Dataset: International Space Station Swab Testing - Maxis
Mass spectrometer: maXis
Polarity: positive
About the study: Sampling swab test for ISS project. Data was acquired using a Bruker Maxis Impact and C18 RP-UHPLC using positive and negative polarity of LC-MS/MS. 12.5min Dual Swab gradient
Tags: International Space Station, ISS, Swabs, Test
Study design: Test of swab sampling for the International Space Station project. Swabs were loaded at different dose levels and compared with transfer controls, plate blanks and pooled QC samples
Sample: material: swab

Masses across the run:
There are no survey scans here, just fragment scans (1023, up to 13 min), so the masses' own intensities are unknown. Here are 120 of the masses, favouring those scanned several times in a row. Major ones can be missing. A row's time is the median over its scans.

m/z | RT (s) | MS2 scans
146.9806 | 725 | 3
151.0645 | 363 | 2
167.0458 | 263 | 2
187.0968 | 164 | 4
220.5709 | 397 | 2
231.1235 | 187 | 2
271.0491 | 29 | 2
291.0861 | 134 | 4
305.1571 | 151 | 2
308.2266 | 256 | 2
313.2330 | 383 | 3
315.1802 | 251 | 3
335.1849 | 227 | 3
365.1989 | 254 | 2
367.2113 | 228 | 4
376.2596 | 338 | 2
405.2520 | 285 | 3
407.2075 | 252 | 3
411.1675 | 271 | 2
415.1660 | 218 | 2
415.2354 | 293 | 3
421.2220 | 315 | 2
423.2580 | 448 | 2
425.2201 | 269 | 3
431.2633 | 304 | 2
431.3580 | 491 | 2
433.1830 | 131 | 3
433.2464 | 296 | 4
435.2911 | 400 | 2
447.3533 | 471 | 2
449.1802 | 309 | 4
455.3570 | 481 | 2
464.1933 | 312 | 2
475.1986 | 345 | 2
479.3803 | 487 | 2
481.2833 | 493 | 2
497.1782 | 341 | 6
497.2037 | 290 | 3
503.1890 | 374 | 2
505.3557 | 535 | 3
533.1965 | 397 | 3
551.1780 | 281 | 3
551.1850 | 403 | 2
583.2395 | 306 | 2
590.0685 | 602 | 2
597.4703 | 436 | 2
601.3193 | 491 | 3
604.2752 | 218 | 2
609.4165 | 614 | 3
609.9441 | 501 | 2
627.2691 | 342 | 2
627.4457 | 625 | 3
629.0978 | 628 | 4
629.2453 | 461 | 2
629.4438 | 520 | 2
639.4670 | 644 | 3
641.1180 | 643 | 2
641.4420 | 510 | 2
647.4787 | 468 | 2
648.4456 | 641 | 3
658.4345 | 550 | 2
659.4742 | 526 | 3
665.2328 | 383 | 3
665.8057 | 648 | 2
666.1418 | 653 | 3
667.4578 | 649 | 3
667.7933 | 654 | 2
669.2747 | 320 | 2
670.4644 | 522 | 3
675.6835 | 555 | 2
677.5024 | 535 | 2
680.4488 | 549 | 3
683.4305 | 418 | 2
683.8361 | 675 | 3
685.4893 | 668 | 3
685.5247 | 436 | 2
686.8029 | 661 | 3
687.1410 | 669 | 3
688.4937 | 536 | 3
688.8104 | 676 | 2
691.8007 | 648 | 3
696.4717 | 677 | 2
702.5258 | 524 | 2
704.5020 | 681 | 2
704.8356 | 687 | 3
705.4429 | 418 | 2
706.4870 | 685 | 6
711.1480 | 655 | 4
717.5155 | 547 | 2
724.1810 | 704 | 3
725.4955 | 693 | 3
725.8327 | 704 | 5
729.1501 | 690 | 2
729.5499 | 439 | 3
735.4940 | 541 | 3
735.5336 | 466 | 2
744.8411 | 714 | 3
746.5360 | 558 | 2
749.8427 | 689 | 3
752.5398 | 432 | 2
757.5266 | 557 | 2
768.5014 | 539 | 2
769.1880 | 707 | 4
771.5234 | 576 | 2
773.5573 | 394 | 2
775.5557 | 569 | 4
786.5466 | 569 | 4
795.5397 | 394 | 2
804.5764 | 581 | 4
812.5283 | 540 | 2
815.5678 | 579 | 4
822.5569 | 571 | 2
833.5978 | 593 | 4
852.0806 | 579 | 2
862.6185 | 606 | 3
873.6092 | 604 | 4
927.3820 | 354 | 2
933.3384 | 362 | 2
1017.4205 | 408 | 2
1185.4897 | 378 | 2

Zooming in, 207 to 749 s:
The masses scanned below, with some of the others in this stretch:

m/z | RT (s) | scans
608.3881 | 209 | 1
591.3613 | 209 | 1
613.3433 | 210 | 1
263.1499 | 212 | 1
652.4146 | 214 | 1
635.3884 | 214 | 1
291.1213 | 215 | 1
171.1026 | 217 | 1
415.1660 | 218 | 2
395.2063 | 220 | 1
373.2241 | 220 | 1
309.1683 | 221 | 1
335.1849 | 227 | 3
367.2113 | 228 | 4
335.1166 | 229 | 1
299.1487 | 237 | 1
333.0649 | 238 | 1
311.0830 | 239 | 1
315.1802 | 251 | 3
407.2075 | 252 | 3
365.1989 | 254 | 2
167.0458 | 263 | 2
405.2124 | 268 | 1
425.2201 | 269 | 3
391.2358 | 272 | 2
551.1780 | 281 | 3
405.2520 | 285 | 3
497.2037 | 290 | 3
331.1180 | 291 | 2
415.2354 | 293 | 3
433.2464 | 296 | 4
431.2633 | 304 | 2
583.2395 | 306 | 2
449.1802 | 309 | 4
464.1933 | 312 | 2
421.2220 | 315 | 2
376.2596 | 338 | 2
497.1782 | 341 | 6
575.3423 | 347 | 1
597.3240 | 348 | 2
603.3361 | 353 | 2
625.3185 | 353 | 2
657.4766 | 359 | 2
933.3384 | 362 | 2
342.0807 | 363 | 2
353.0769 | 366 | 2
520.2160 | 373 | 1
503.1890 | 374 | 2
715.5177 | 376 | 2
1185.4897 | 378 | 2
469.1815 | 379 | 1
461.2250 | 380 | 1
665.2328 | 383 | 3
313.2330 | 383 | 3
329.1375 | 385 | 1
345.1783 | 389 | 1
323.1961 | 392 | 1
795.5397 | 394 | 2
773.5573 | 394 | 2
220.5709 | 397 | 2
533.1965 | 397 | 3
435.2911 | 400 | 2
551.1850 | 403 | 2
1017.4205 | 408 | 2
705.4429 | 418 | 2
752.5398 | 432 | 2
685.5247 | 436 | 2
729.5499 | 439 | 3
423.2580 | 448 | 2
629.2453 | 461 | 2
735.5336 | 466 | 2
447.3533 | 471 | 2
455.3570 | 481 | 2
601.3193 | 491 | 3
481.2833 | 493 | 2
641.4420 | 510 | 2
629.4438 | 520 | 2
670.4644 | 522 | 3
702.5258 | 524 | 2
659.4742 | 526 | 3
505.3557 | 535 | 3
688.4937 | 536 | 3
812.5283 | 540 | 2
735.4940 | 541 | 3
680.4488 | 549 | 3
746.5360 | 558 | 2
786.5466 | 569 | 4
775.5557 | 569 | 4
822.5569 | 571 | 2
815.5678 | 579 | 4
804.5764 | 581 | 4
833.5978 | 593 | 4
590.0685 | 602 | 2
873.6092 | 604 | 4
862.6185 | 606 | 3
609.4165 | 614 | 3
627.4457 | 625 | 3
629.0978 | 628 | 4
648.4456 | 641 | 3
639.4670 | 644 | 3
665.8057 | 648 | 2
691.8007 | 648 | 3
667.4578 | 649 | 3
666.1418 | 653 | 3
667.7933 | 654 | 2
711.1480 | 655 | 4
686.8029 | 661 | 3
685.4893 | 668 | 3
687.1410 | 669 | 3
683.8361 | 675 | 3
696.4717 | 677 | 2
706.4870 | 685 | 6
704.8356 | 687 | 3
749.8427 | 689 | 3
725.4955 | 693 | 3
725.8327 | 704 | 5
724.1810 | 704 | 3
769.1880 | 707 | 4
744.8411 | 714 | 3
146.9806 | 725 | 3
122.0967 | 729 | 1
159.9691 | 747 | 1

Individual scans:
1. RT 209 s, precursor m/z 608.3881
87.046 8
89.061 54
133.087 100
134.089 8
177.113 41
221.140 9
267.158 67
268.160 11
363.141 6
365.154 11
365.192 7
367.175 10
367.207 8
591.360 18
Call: [M+NH4]+ of C26H54O14; best candidate, uncertain: HO-PEG13-OH, OCCOCCOCCOCCOCCOCCOCCOCCOCCOCCOCCOCCOCCO.
Ranked candidates for C26H54O14 [M+NH4]+:
- HO-PEG13-OH, OCCOCCOCCOCCOCCOCCOCCOCCOCCOCCOCCOCCOCCO, p=61%
- not listed, p=39%
Assigned peaks:
- 87.046 = C4H7O2+
- 89.061 = C4H9O2+
- 133.087 = C6H13O3+
- 177.113 = C8H17O4+
- 221.140 = C10H21O5+
- 267.158 = C15H23O4+
- 591.360 = C26H55O14+ (NH3 lost)

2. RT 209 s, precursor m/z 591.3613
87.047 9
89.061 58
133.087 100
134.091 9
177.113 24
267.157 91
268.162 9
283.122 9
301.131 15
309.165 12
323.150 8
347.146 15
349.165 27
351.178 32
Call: Comes out with scan 1, and the two masses fit one molecule, C26H54O14, as [M+NH4]+ there and [M+H]+ here. Likely HO-PEG13-OH, OCCOCCOCCOCCOCCOCCOCCOCCOCCOCCOCCOCCOCCO (C26H54O14, [M+H]+). Class: Organooxygen compounds.
Ranked candidates for C26H54O14 [M+H]+:
- HO-PEG13-OH, OCCOCCOCCOCCOCCOCCOCCOCCOCCOCCOCCOCCOCCO, p=73%
- not listed, p=27%
Assigned peaks:
- 89.061 = C4H9O2+ (piece *CCOCCO)
- 133.087 = C6H13O3+ (piece *CCOCCOCCO)
- 177.113 = C8H17O4+ (piece *CCOCCOCCOCCO)
- 283.122 = C14H19O6+
- 301.131 = C14H21O7+
- 309.165 = C24H21+
- 323.150 = C17H23O6+

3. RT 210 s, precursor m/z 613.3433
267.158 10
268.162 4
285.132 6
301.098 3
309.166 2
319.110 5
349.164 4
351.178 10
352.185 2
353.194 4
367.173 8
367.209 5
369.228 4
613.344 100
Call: Elutes with scan 2, and together they fit one molecule, C26H54O14, as [M+H]+ there and [M+Na]+ here. So this ion is probably C26H54NaO14+.

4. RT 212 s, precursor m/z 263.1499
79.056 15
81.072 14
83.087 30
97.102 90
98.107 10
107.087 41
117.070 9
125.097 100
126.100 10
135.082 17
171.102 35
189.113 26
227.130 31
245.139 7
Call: Probably MG 9:1;O2, C12H22O6, as [M+H]+.
Assigned peaks:
- 79.056 = C6H7+
- 81.072 = C6H9+ (C6H14O6 lost)
- 83.087 = C6H11+ (C6H12O6 lost)
- 97.102 = C7H13+ (C5H10O6 lost)
- 107.087 = C8H11+
- 117.070 = C9H9+
- 125.097 = C8H13O+ (C4H10O5 lost)
- 135.082 = C9H11O+
- 171.102 = C9H15O3+ (C3H8O3 lost)
- 189.113 = C9H17O4+ (C3H6O2 lost)
- 227.130 = C12H19O4+ (2 H2O lost)
- 245.139 = C12H21O5+ (H2O lost)

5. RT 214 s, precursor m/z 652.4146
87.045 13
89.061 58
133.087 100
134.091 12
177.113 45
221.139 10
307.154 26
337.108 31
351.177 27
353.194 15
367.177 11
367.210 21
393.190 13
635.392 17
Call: [M+NH4]+ of C28H58O15; best candidate, uncertain: HO-PEG14-OH, OCCOCCOCCOCCOCCOCCOCCOCCOCCOCCOCCOCCOCCOCCO. This scan alone may not settle the call.
Ranked candidates for C28H58O15 [M+NH4]+:
- HO-PEG14-OH, OCCOCCOCCOCCOCCOCCOCCOCCOCCOCCOCCOCCOCCOCCO, p=59%
- not listed, p=41%
Assigned peaks:
- 87.045 = C4H7O2+
- 89.061 = C4H9O2+
- 133.087 = C6H13O3+
- 177.113 = C8H17O4+
- 221.139 = C10H21O5+
- 307.154 = C17H23O5+
- 635.392 = C28H59O15+ (NH3 lost)

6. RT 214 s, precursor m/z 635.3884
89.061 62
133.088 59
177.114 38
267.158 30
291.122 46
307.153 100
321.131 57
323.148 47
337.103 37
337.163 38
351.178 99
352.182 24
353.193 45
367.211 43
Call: Appears at about the same time as scan 5, and the two masses fit one molecule, C28H58O15, as [M+NH4]+ there and [M+H]+ here. Likely HO-PEG14-OH, OCCOCCOCCOCCOCCOCCOCCOCCOCCOCCOCCOCCOCCOCCO (C28H58O15, [M+H]+).

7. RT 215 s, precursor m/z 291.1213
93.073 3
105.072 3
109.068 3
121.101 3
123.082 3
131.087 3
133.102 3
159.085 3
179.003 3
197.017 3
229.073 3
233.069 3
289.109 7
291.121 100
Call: Best ion formula, uncertain: C14H20NaO5+. Another ion of the same compound would help confirm this.

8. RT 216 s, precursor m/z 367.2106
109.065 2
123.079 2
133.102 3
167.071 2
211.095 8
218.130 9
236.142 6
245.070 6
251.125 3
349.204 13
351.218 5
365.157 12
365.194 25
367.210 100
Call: Best ion formula, uncertain: C18H32NaO6+.

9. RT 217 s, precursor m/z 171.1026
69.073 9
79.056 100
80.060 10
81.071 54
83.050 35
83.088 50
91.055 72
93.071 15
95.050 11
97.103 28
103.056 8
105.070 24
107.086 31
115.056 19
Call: Ion C9H15O3+, likely [M+H]+ of C9H14O3; structure open.
Assigned peaks:
- 79.056 = C6H7+ (C3H8O3 lost)
- 81.071 = C6H9+ (C3H6O3 lost)
- 83.050 = C5H7O+ (C4H8O2 lost)
- 83.088 = C6H11+ (C3H4O3 lost)
- 91.055 = C7H7+
- 93.071 = C7H9+ (C2H6O3 lost)
- 95.050 = C6H7O+ (C3H8O2 lost)
- 97.103 = C7H13+ (C2H2O3 lost)
- 103.056 = C8H7+
- 105.070 = C8H9+
- 107.086 = C8H11+ (CH2O2 + H2O lost)

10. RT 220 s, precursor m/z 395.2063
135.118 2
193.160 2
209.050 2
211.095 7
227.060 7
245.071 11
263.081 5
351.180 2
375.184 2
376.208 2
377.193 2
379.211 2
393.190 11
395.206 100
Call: Best ion formula, uncertain: C19H32NaO7+. Another ion of the same compound would help confirm this.

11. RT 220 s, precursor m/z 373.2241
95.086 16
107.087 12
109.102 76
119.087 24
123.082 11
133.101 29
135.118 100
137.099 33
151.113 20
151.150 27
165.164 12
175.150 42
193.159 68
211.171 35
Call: Ion C19H33O7+, likely [M+H]+ of C19H32O7; structure open. This scan alone may not settle the call.
Assigned peaks:
- 95.086 = C7H11+
- 107.087 = C8H11+
- 109.102 = C8H13+
- 119.087 = C9H11+
- 123.082 = C8H11O+
- 133.101 = C10H13+
- 135.118 = C10H15+
- 137.099 = C9H13O+
- 151.113 = C10H15O+
- 151.150 = C11H19+
- 165.164 = C12H21+
- 175.150 = C13H19+ (C6H14O7 lost)
- 193.159 = C13H21O+ (C6H12O6 lost)
- 211.171 = C13H23O2+ (C6H10O5 lost)

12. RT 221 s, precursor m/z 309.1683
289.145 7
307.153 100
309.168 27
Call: Best ion formula, uncertain: C15H26NaO5+. This scan alone may not settle the call.

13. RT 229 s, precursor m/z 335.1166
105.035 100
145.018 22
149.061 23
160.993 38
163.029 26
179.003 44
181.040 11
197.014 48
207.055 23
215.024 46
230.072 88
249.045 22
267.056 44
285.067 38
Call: Likely metal adduct ion.

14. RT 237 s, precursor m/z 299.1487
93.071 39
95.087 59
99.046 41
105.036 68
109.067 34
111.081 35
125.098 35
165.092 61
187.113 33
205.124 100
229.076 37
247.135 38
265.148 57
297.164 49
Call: Ion C15H23O6+, likely [M+H]+ of C15H22O6; structure open.
Ranked candidates for C15H22O6 [M+H]+:
- Pseudo-anisatin, CC1CC(O)C2(O)C13CC(=O)OCC2(C)C(C)(O)C(=O)C3, p=45%
- not listed, p=55%
Assigned peaks:
- 93.071 = C7H9+
- 95.087 = C7H11+
- 99.046 = C5H7O2+
- 109.067 = C7H9O+ (C8H14O5 lost)
- 111.081 = C7H11O+ (C8H12O5 lost)
- 125.098 = C8H13O+ (C7H10O5 lost)
- 165.092 = C10H13O2+ (C5H10O4 lost)
- 187.113 = C13H15O+
- 205.124 = C13H17O2+ (C2H6O4 lost)

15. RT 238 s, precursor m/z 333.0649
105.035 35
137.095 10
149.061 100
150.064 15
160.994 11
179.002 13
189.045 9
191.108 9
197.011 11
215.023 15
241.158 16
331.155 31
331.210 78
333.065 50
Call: [M+Na]+ of C12H14N4O4S; best candidate, uncertain: Sulfadimethoxine, COc1cc(NS(=O)(=O)c2ccc(N)cc2)nc(OC)n1. Class: Benzene and substituted derivatives. Another ion of the same compound would help confirm this.
Assigned peaks:
- 105.035 = C7H5O+
- 149.061 = C9H9O2+ (C3H5N4NaO2S lost)
- 197.011 = C4H6N4NaO2S+ (C8H8O2 lost)
- 333.065 = C12H14N4NaO4S+ precursor

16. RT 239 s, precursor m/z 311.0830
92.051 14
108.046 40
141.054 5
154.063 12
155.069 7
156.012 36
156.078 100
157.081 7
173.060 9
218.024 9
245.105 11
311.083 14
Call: Appears at about the same time as scan 15, and together they fit one molecule, C12H14N4O4S, as [M+Na]+ there and [M+H]+ here. [M+H]+ of C12H14N4O4S; best candidate, uncertain: Sulfadimethoxine, COc1cc(NS(=O)(=O)c2ccc(N)cc2)nc(OC)n1. This scan alone may not settle the call.
Ranked candidates for C12H14N4O4S [M+H]+:
- Sulfadimethoxine, COc1cc(NS(=O)(=O)c2ccc(N)cc2)nc(OC)n1, p=56%
- sulphamoprine, COc1cc(OC)nc(NS(=O)(=O)c2ccc(N)cc2)n1, p=6%
- Sulfadoxine, COc1ncnc(NS(=O)(=O)c2ccc(N)cc2)c1OC, p=3%
- not listed, p=35%
Assigned peaks:
- 92.051 = C6H6N+
- 108.046 = C6H6NO+
- 141.054 = C7H9O3+ (C5H6N4OS lost)
- 154.063 = C6H8N3O2+ (C6H7NO2S lost)
- 156.012 = C6H6NO2S+ (C6H9N3O2 lost)
- 156.078 = C6H10N3O2+ (C6H5NO2S lost)
- 218.024 = C6H8N3O4S+ (C6H7N lost)
- 245.105 = C12H13N4O2+ (H2O2S lost)
- 311.083 = C12H15N4O4S+ precursor

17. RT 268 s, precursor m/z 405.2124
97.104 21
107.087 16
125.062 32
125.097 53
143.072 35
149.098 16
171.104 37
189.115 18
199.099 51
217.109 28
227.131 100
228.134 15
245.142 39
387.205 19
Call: Best ion formula, uncertain: C19H33O9+.
Assigned peaks:
- 97.104 = C7H13+
- 107.087 = C8H11+
- 125.062 = C7H9O2+
- 125.097 = C8H13O+
- 143.072 = C7H11O3+
- 149.098 = C10H13O+
- 171.104 = C9H15O3+
- 189.115 = C9H17O4+
- 199.099 = C10H15O4+
- 217.109 = C10H17O5+ (C9H16O4 lost)
- 227.131 = C12H19O4+ (C7H14O5 lost)
- 245.142 = C12H21O5+ (C7H12O4 lost)
- 387.205 = C19H31O8+ (H2O lost)

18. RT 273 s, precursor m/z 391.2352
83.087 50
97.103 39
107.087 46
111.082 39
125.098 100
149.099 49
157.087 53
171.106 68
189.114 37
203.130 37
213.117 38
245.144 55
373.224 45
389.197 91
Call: Best ion formula, uncertain: C19H35O8+.
Assigned peaks:
- 83.087 = C6H11+
- 97.103 = C7H13+
- 107.087 = C8H11+
- 111.082 = C7H11O+
- 125.098 = C8H13O+
- 149.099 = C10H13O+
- 157.087 = C8H13O3+
- 189.114 = C9H17O4+
- 203.130 = C10H19O4+ (C9H16O4 lost)
- 373.224 = C19H33O7+ (H2O lost)

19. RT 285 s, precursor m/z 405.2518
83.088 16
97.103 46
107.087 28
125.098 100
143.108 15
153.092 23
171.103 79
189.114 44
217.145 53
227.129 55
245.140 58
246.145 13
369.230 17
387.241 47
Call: Best ion formula, uncertain: C20H37O8+.
Assigned peaks:
- 83.088 = C6H11+
- 97.103 = C7H13+
- 107.087 = C8H11+
- 125.098 = C8H13O+
- 143.108 = C8H15O2+
- 153.092 = C9H13O2+
- 171.103 = C9H15O3+
- 189.114 = C9H17O4+
- 217.145 = C11H21O4+ (C9H16O4 lost)
- 227.129 = C12H19O4+ (C8H18O4 lost)
- 245.140 = C12H21O5+ (C8H16O3 lost)
- 369.230 = C20H33O6+ (2 H2O lost)
- 387.241 = C20H35O7+ (H2O lost)

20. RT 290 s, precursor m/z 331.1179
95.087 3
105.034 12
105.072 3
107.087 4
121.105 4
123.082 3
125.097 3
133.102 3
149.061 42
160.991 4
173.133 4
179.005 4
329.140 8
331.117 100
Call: Ion C18H19O6+, likely [M+H]+ of C18H18O6; structure open. This scan alone may not settle the call.
Ranked candidates for C18H18O6 [M+H]+:
- O=C(OCCOOCCOC(=O)c1ccccc1)c1ccccc1 (in silico), p=8%
- O=C(OCCOCCOC(=O)c1ccccc1O)c1ccccc1 (in silico), p=3%
- not listed, p=89%
Assigned peaks:
- 95.087 = C7H11+
- 105.034 = C7H5O+
- 107.087 = C8H11+
- 123.082 = C8H11O+
- 125.097 = C8H13O+
- 133.102 = C10H13+ (C8H6O6 lost)
- 149.061 = C9H9O2+ (C9H10O4 lost)
- 331.117 = C18H19O6+ precursor

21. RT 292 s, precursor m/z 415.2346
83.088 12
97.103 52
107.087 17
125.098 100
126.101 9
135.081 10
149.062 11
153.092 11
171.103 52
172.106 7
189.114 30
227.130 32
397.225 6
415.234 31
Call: Best ion formula, uncertain: C21H35O8+.
Assigned peaks:
- 83.088 = C6H11+
- 97.103 = C7H13+
- 107.087 = C8H11+
- 125.098 = C8H13O+
- 135.081 = C9H11O+
- 149.062 = C9H9O2+
- 153.092 = C9H13O2+
- 171.103 = C9H15O3+
- 189.114 = C9H17O4+
- 227.130 = C12H19O4+ (C9H16O4 lost)
- 397.225 = C21H33O7+ (H2O lost)
- 415.234 = C21H35O8+ precursor

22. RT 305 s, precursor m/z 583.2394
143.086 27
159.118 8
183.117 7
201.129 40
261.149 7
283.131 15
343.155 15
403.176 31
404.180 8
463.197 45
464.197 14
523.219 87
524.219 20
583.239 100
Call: Ion C26H40NaO13+, likely [M+Na]+ of C26H40O13; structure open. This scan alone may not settle the call.
Assigned peaks:
- 143.086 = C11H11+
- 159.118 = C12H15+
- 201.129 = C14H17O+
- 343.155 = C18H24NaO5+
- 403.176 = C20H28NaO7+ (C6H12O6 lost)
- 523.219 = C24H36NaO11+ (C2H4O2 lost)
- 583.239 = C26H40NaO13+ precursor

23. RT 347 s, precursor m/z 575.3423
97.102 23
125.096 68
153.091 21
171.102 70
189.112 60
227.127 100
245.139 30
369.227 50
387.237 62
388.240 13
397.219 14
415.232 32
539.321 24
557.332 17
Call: Best ion formula, uncertain: C29H51O11+.
Assigned peaks:
- 97.102 = C7H13+
- 125.096 = C8H13O+
- 153.091 = C9H13O2+
- 171.102 = C9H15O3+
- 189.112 = C9H17O4+
- 227.127 = C12H19O4+
- 245.139 = C12H21O5+
- 369.227 = C20H33O6+
- 387.237 = C20H35O7+ (C9H16O4 lost)
- 415.232 = C21H35O8+ (C8H16O3 lost)
- 539.321 = C29H47O9+ (2 H2O lost)
- 557.332 = C29H49O10+ (H2O lost)

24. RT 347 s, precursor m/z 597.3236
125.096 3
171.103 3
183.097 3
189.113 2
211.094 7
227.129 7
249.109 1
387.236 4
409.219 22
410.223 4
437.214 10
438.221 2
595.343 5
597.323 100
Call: Best ion formula, uncertain: C29H50NaO11+.
Assigned peaks:
- 171.103 = C9H15O3+
- 189.113 = C9H17O4+
- 211.094 = C9H16NaO4+
- 249.109 = C12H18NaO4+
- 409.219 = C20H34NaO7+ (C9H16O4 lost)
- 437.214 = C21H34NaO8+ (C8H16O3 lost)
- 597.323 = C29H50NaO11+ precursor

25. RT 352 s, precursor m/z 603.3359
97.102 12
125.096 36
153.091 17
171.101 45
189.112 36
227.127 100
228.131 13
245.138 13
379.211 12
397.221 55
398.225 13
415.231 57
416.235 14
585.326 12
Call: Best ion formula, uncertain: C30H51O12+.
Assigned peaks:
- 97.102 = C7H13+
- 125.096 = C8H13O+
- 153.091 = C9H13O2+
- 171.101 = C9H15O3+
- 189.112 = C9H17O4+
- 227.127 = C12H19O4+
- 245.138 = C12H21O5+
- 379.211 = C21H31O6+
- 397.221 = C21H33O7+
- 415.231 = C21H35O8+ (C9H16O4 lost)
- 585.326 = C30H49O11+ (H2O lost)

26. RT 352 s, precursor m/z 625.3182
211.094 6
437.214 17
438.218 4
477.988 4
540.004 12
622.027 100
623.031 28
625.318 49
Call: Best ion formula, uncertain: C30H50NaO12+. Another ion of the same compound would help confirm this. Some main peaks are unassigned, so the spectrum may be mixed.

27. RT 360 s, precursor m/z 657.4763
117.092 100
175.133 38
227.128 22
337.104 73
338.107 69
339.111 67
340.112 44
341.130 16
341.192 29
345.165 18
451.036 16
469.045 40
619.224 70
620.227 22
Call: Best ion formula, uncertain: C33H69O12+. This scan alone may not settle the call.

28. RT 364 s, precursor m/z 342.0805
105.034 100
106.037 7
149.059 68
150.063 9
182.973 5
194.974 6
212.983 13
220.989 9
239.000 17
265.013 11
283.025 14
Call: Reads as calcium adduct ion (CaC17H19N2OCl+).

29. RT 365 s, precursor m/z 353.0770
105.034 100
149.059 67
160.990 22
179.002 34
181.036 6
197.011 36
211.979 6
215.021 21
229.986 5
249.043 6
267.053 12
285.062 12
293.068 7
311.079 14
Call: Likely Diethylene glycol dibenzoate, O=C(OCCOCCOC(=O)c1ccccc1)c1ccccc1 (C18H18O5, [M+K]+).
Ranked candidates for C18H18O5 [M+K]+:
- Diethylene glycol dibenzoate, O=C(OCCOCCOC(=O)c1ccccc1)c1ccccc1, p=87%
- not listed, p=13%
Assigned peaks:
- 105.034 = C7H5O+ benzoyl
- 149.059 = C9H9O2+ (piece *CCOC(=O)c1ccccc1)

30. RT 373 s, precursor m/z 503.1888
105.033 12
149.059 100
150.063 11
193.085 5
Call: Best ion formula, uncertain: C26H31O10+. This scan alone may not settle the call.
Assigned peaks:
- 105.033 = C7H5O+
- 149.059 = C9H9O2+
- 193.085 = C11H13O3+

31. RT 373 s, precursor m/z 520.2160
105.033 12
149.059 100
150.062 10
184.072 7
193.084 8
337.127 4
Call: Ion C26H34NO10+, likely [M+NH4]+ of C26H30O10; structure open. Class: Benzene and substituted derivatives. This scan alone may not settle the call.
Ranked candidates for C26H30O10 [M+NH4]+:
- O=C(CCC(=O)OCCOCCOC(=O)c1ccccc1)OCCOCCOC(=O)c1ccccc1 (in silico), p=19%
- not listed, p=81%
Assigned peaks:
- 105.033 = C7H5O+
- 149.059 = C9H9O2+
- 337.127 = C17H21O7+ (C9H13NO3 lost)

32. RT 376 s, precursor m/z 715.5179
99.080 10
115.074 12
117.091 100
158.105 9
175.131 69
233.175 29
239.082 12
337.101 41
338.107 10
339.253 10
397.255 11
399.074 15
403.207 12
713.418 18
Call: [M+H]+ of C36H74O13; a weak lead is PPG (12), CC(O)COC(C)COC(C)COC(C)COC(C)COC(C)COC(C)COC(C)COC(C)COC(C)COC(C)COC(C)CO or something close to it.
Ranked candidates for C36H74O13 [M+H]+:
- PPG (12), CC(O)COC(C)COC(C)COC(C)COC(C)COC(C)COC(C)COC(C)COC(C)COC(C)COC(C)COC(C)CO, p=37%
- not listed, p=63%
Assigned peaks:
- 99.080 = C6H11O+
- 115.074 = C6H11O2+
- 117.091 = C6H13O2+
- 233.175 = C12H25O4+
- 339.253 = C20H35O4+

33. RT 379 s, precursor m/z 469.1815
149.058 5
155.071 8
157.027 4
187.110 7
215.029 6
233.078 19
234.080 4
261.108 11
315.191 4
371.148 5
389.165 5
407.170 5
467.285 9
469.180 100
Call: Best ion formula, uncertain: C24H30NaO8+.
Assigned peaks:
- 149.058 = C7H10NaO2+
- 155.071 = C8H11O3+
- 157.027 = C8H6NaO2+
- 187.110 = C11H16NaO+
- 233.078 = C11H14NaO4+
- 261.108 = C13H18NaO4+
- 389.165 = C21H25O7+ (C3H5NaO lost)
- 469.180 = C24H30NaO8+ precursor

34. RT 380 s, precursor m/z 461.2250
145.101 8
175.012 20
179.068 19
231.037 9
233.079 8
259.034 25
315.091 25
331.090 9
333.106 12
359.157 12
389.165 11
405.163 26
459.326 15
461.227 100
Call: Best ion formula, uncertain: C19H33N4O9+. This spectrum alone may not be enough to confirm it.
Assigned peaks:
- 145.101 = C11H13+
- 179.068 = C5H11N2O5+
- 231.037 = C6H7N4O6+
- 259.034 = C7H7N4O7+
- 331.090 = C11H15N4O8+ (C8H18O lost)
- 359.157 = C14H23N4O7+ (C5H10O2 lost)
- 389.165 = C15H25N4O8+ (C4H8O lost)
- 405.163 = C15H25N4O9+ (C4H8 lost)
- 461.227 = C19H33N4O9+ precursor

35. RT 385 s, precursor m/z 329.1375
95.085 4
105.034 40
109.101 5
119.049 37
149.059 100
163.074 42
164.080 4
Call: [M+H]+ of C19H20O5; best candidate, uncertain: 2-(2-benzoyloxyethoxy)ethyl 4-methylbenzoate, Cc1ccc(C(=O)OCCOCCOC(=O)c2ccccc2)cc1. Class: Benzene and substituted derivatives. This scan alone may not settle the call.
Ranked candidates for C19H20O5 [M+H]+:
- 2-(2-benzoyloxyethoxy)ethyl 4-methylbenzoate, Cc1ccc(C(=O)OCCOCCOC(=O)c2ccccc2)cc1, p=51%
- not listed, p=49%
Assigned peaks:
- 95.085 = C7H11+
- 105.034 = C7H5O+
- 109.101 = C8H13+
- 119.049 = C8H7O+
- 149.059 = C9H9O2+ (C10H12O3 lost)
- 163.074 = C10H11O2+ (C9H10O3 lost)

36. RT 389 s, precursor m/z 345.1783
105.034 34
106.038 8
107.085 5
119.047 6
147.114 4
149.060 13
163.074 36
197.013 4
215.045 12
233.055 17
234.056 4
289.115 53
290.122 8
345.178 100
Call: Ion C15H31NaO5P+, likely [M+Na]+ of C15H31O5P; structure open. This scan alone may not settle the call.
Ranked candidates for C15H31O5P [M+Na]+:
- butyl 3-dibutoxyphosphorylpropanoate, CCCCOC(=O)CCP(=O)(OCCCC)OCCCC, p=29%
- butyl 2-dibutoxyphosphorylpropanoate, CCCCOC(=O)C(C)P(=O)(OCCCC)OCCCC, p=4%
- not listed, p=67%
Assigned peaks:
- 105.034 = C7H5O+
- 215.045 = C7H13NaO4P+ (C8H18O lost)
- 233.055 = C7H15NaO5P+ (C8H16 lost)
- 345.178 = C15H31NaO5P+ precursor

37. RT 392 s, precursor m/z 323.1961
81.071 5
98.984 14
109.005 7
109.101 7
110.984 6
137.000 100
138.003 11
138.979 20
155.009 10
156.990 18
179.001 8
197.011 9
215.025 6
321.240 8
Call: Elutes with scan 36, and together they fit one molecule, C15H31O5P, as [M+Na]+ there and [M+H]+ here. That would make the ion C15H32O5P+.
Ranked candidates for C15H31O5P [M+H]+:
- butyl 3-dibutoxyphosphorylpropanoate, CCCCOC(=O)CCP(=O)(OCCCC)OCCCC, p=35%
- butyl 2-dibutoxyphosphorylpropanoate, CCCCOC(=O)C(C)P(=O)(OCCCC)OCCCC, p=7%
- not listed, p=58%
Assigned peaks:
- 81.071 = C6H9+
- 98.984 = H4O4P+
- 109.005 = C2H6O3P+
- 109.101 = C8H13+
- 110.984 = CH4O4P+
- 137.000 = C3H6O4P+ (C12H26O lost)
- 138.979 = C2H4O5P+ (C13H28 lost)

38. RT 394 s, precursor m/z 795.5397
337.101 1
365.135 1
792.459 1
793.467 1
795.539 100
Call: Best ion formula, uncertain: C39H80NaO14+. Another ion of the same compound would help confirm this.

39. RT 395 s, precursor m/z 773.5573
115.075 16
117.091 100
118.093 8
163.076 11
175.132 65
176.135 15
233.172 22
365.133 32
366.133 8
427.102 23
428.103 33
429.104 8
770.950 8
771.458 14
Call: Best ion formula, uncertain: C39H81O14+. This scan alone may not settle the call.

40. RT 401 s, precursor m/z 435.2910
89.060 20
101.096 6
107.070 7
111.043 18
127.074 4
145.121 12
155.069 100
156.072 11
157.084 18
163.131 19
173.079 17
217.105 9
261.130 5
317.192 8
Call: Likely Bis[2-(2-butoxyethoxy)ethyl] hexandioate, CCCCOCCOCCOC(=O)CCCCC(=O)OCCOCCOCCCC (C22H42O8, [M+H]+).

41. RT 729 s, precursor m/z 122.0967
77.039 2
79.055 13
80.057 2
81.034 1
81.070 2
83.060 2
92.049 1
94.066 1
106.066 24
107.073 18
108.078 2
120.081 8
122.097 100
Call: Ion C8H12N+, likely [M+H]+ of C8H11N; structure open.
Ranked candidates for C8H11N [M+H]+:
- 2,4,6-Trimethylpyridine, Cc1cc(C)nc(C)c1, p=21%
- 3,5-Xylidine, Cc1cc(C)cc(N)c1, p=4%
- 2,3-Xylidine, Cc1cccc(N)c1C, p=3%
- 2,4-Dimethylaniline, Cc1ccc(N)c(C)c1, p=3%
- not listed, p=69%
Assigned peaks:
- 77.039 = C6H5+ (C2H7N lost)
- 79.055 = C6H7+ (C2H5N lost)
- 81.070 = C6H9+ (C2H3N lost)
- 92.049 = C6H6N+ (C2H6 lost)
- 94.066 = C6H8N+ (C2H4 lost)
- 106.066 = C7H8N+ (CH4 lost)
- 122.097 = C8H12N+ precursor

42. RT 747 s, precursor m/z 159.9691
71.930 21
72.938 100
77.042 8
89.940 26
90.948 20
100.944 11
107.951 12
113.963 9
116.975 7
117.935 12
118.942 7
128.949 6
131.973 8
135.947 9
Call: Likely inorganic or metal-containing ion.

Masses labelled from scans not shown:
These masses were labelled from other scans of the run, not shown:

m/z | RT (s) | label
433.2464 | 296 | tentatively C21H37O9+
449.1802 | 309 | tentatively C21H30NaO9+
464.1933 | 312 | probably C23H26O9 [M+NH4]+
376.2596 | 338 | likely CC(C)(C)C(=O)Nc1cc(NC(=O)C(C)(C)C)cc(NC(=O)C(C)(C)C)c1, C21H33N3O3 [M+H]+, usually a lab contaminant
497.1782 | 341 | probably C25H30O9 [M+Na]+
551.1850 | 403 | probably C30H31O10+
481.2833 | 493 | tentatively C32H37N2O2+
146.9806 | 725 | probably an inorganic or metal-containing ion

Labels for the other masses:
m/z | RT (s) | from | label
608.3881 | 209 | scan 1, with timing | probably [M+NH4]+ of the molecule that gives 591.3613 (likely HO-PEG13-OH), usually a lab contaminant
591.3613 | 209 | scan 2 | likely HO-PEG13-OH, C26H54O14 [M+H]+, usually a lab contaminant
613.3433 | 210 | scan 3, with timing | probably [M+Na]+ of the molecule that gives 591.3613 (likely HO-PEG13-OH), usually a lab contaminant
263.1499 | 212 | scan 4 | likely MG 9:1;O2, C12H22O6 [M+H]+
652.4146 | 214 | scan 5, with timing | probably [M+NH4]+ of the molecule that gives 635.3884 (likely HO-PEG14-OH), usually a lab contaminant
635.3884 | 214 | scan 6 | likely HO-PEG14-OH, C28H58O15 [M+H]+, usually a lab contaminant
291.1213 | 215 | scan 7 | tentatively C14H20NaO5+
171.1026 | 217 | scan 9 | probably C9H14O3 [M+H]+
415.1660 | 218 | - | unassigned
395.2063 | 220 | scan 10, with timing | probably [M+Na]+ of the molecule that gives 373.2241 (C19H32O7)
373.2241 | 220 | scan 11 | probably C19H32O7 [M+H]+
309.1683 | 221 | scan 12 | tentatively C15H26NaO5+
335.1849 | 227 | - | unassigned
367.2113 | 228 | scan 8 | tentatively C18H32NaO6+
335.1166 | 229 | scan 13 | probably a metal adduct ion
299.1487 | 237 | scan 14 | probably C15H22O6 [M+H]+
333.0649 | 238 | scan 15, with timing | probably [M+Na]+ of the molecule that gives 311.0830 (tentatively Sulfadimethoxine), often an added standard
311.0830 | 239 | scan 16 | tentatively Sulfadimethoxine, C12H14N4O4S [M+H]+, often an added standard
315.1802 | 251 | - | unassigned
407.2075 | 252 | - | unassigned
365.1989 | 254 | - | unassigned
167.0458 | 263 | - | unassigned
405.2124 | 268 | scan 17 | tentatively C19H33O9+
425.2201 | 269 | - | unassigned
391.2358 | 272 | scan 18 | tentatively C19H35O8+
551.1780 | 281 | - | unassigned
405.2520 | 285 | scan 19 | tentatively C20H37O8+
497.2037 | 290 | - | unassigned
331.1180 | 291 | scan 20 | probably C18H18O6 [M+H]+
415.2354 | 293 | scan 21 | tentatively C21H35O8+
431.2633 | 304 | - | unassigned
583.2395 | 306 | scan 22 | probably C26H40O13 [M+Na]+
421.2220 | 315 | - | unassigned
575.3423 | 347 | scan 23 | tentatively C29H51O11+
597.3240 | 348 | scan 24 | tentatively C29H50NaO11+
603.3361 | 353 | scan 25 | tentatively C30H51O12+
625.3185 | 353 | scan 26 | tentatively C30H50NaO12+ (the spectrum may be mixed)
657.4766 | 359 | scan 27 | tentatively C33H69O12+
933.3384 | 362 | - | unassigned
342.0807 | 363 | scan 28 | probably a calcium adduct ion
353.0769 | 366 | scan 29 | likely Diethylene glycol dibenzoate, C18H18O5 [M+K]+, usually a lab contaminant
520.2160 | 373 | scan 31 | probably C26H30O10 [M+NH4]+
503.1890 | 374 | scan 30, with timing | probably [M+H]+ of the molecule that gives 520.2160 (C26H30O10)
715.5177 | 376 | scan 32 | tentatively PPG (12) or an isomer, C36H74O13 [M+H]+, usually a lab contaminant
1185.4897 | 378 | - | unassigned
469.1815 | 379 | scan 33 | tentatively C24H30NaO8+
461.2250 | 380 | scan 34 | tentatively C19H33N4O9+
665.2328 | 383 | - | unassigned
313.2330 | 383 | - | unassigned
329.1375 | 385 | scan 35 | tentatively 2-(2-benzoyloxyethoxy)ethyl 4-methylbenzoate, C19H20O5 [M+H]+, usually a lab contaminant
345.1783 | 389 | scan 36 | probably C15H31O5P [M+Na]+
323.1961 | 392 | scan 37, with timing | probably [M+H]+ of the molecule that gives 345.1783 (C15H31O5P)
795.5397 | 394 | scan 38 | tentatively C39H80NaO14+
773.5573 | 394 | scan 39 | tentatively C39H81O14+
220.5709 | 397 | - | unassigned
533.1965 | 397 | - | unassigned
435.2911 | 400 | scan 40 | likely Bis[2-(2-butoxyethoxy)ethyl] hexandioate, C22H42O8 [M+H]+, usually a lab contaminant
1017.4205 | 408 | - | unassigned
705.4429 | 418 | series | likely an ethoxylated polymer, one of a series 44.026 Da apart in neutral mass
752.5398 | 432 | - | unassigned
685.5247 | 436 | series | likely an ethoxylated polymer, one of a series 44.026 Da apart in neutral mass
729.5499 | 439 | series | likely an ethoxylated polymer, one of a series 44.026 Da apart in neutral mass
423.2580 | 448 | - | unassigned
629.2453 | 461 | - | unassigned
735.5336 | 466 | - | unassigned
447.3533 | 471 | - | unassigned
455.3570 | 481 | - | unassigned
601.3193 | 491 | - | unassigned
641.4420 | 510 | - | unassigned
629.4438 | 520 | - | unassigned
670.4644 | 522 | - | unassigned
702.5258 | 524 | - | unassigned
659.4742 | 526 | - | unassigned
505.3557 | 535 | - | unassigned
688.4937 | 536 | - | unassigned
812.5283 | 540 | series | likely an ethoxylated polymer, one of a series 44.026 Da apart in neutral mass
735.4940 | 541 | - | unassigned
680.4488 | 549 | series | likely an ethoxylated polymer, one of a series 44.026 Da apart in neutral mass
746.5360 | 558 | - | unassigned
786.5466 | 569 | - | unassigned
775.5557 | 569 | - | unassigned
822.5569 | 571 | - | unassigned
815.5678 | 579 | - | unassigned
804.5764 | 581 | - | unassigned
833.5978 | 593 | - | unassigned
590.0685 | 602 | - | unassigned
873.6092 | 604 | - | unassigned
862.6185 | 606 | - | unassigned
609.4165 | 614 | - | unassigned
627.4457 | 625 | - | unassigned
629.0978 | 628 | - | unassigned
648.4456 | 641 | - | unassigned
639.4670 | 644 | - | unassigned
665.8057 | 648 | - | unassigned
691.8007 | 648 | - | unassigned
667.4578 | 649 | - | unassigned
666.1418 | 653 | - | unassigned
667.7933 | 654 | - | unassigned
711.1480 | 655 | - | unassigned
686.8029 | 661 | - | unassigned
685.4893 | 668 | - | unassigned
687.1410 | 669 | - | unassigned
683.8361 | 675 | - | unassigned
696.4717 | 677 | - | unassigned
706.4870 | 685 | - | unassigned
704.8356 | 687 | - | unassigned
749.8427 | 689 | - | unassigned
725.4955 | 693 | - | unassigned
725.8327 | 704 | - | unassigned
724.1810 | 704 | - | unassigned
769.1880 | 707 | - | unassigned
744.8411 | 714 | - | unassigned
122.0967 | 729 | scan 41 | probably C8H11N [M+H]+
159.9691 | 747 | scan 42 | probably an inorganic or metal-containing ion

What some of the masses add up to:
- At 209 s, 3 masses probably come from one molecule, likely HO-PEG13-OH (C26H54O14), usually a lab contaminant: 591.3613 [M+H]+, 613.3433 [M+Na]+ and 608.3881 [M+NH4]+.
- At 214 s, 2 masses probably come from one molecule, likely HO-PEG14-OH (C28H58O15), usually a lab contaminant: 635.3884 [M+H]+ and 652.4146 [M+NH4]+.
- At 220 s, 2 masses probably come from one molecule, C19H32O7: 373.2241 [M+H]+ and 395.2063 [M+Na]+.
- At 239 s, 2 masses probably come from one molecule, tentatively Sulfadimethoxine (C12H14N4O4S), often an added standard: 311.0830 [M+H]+ and 333.0649 [M+Na]+.
- At 373 s, 2 masses probably come from one molecule, C26H30O10: 520.2160 [M+NH4]+ and 503.1890 [M+H]+.
- At 389 s, 2 masses probably come from one molecule, C15H31O5P: 345.1783 [M+Na]+ and 323.1961 [M+H]+.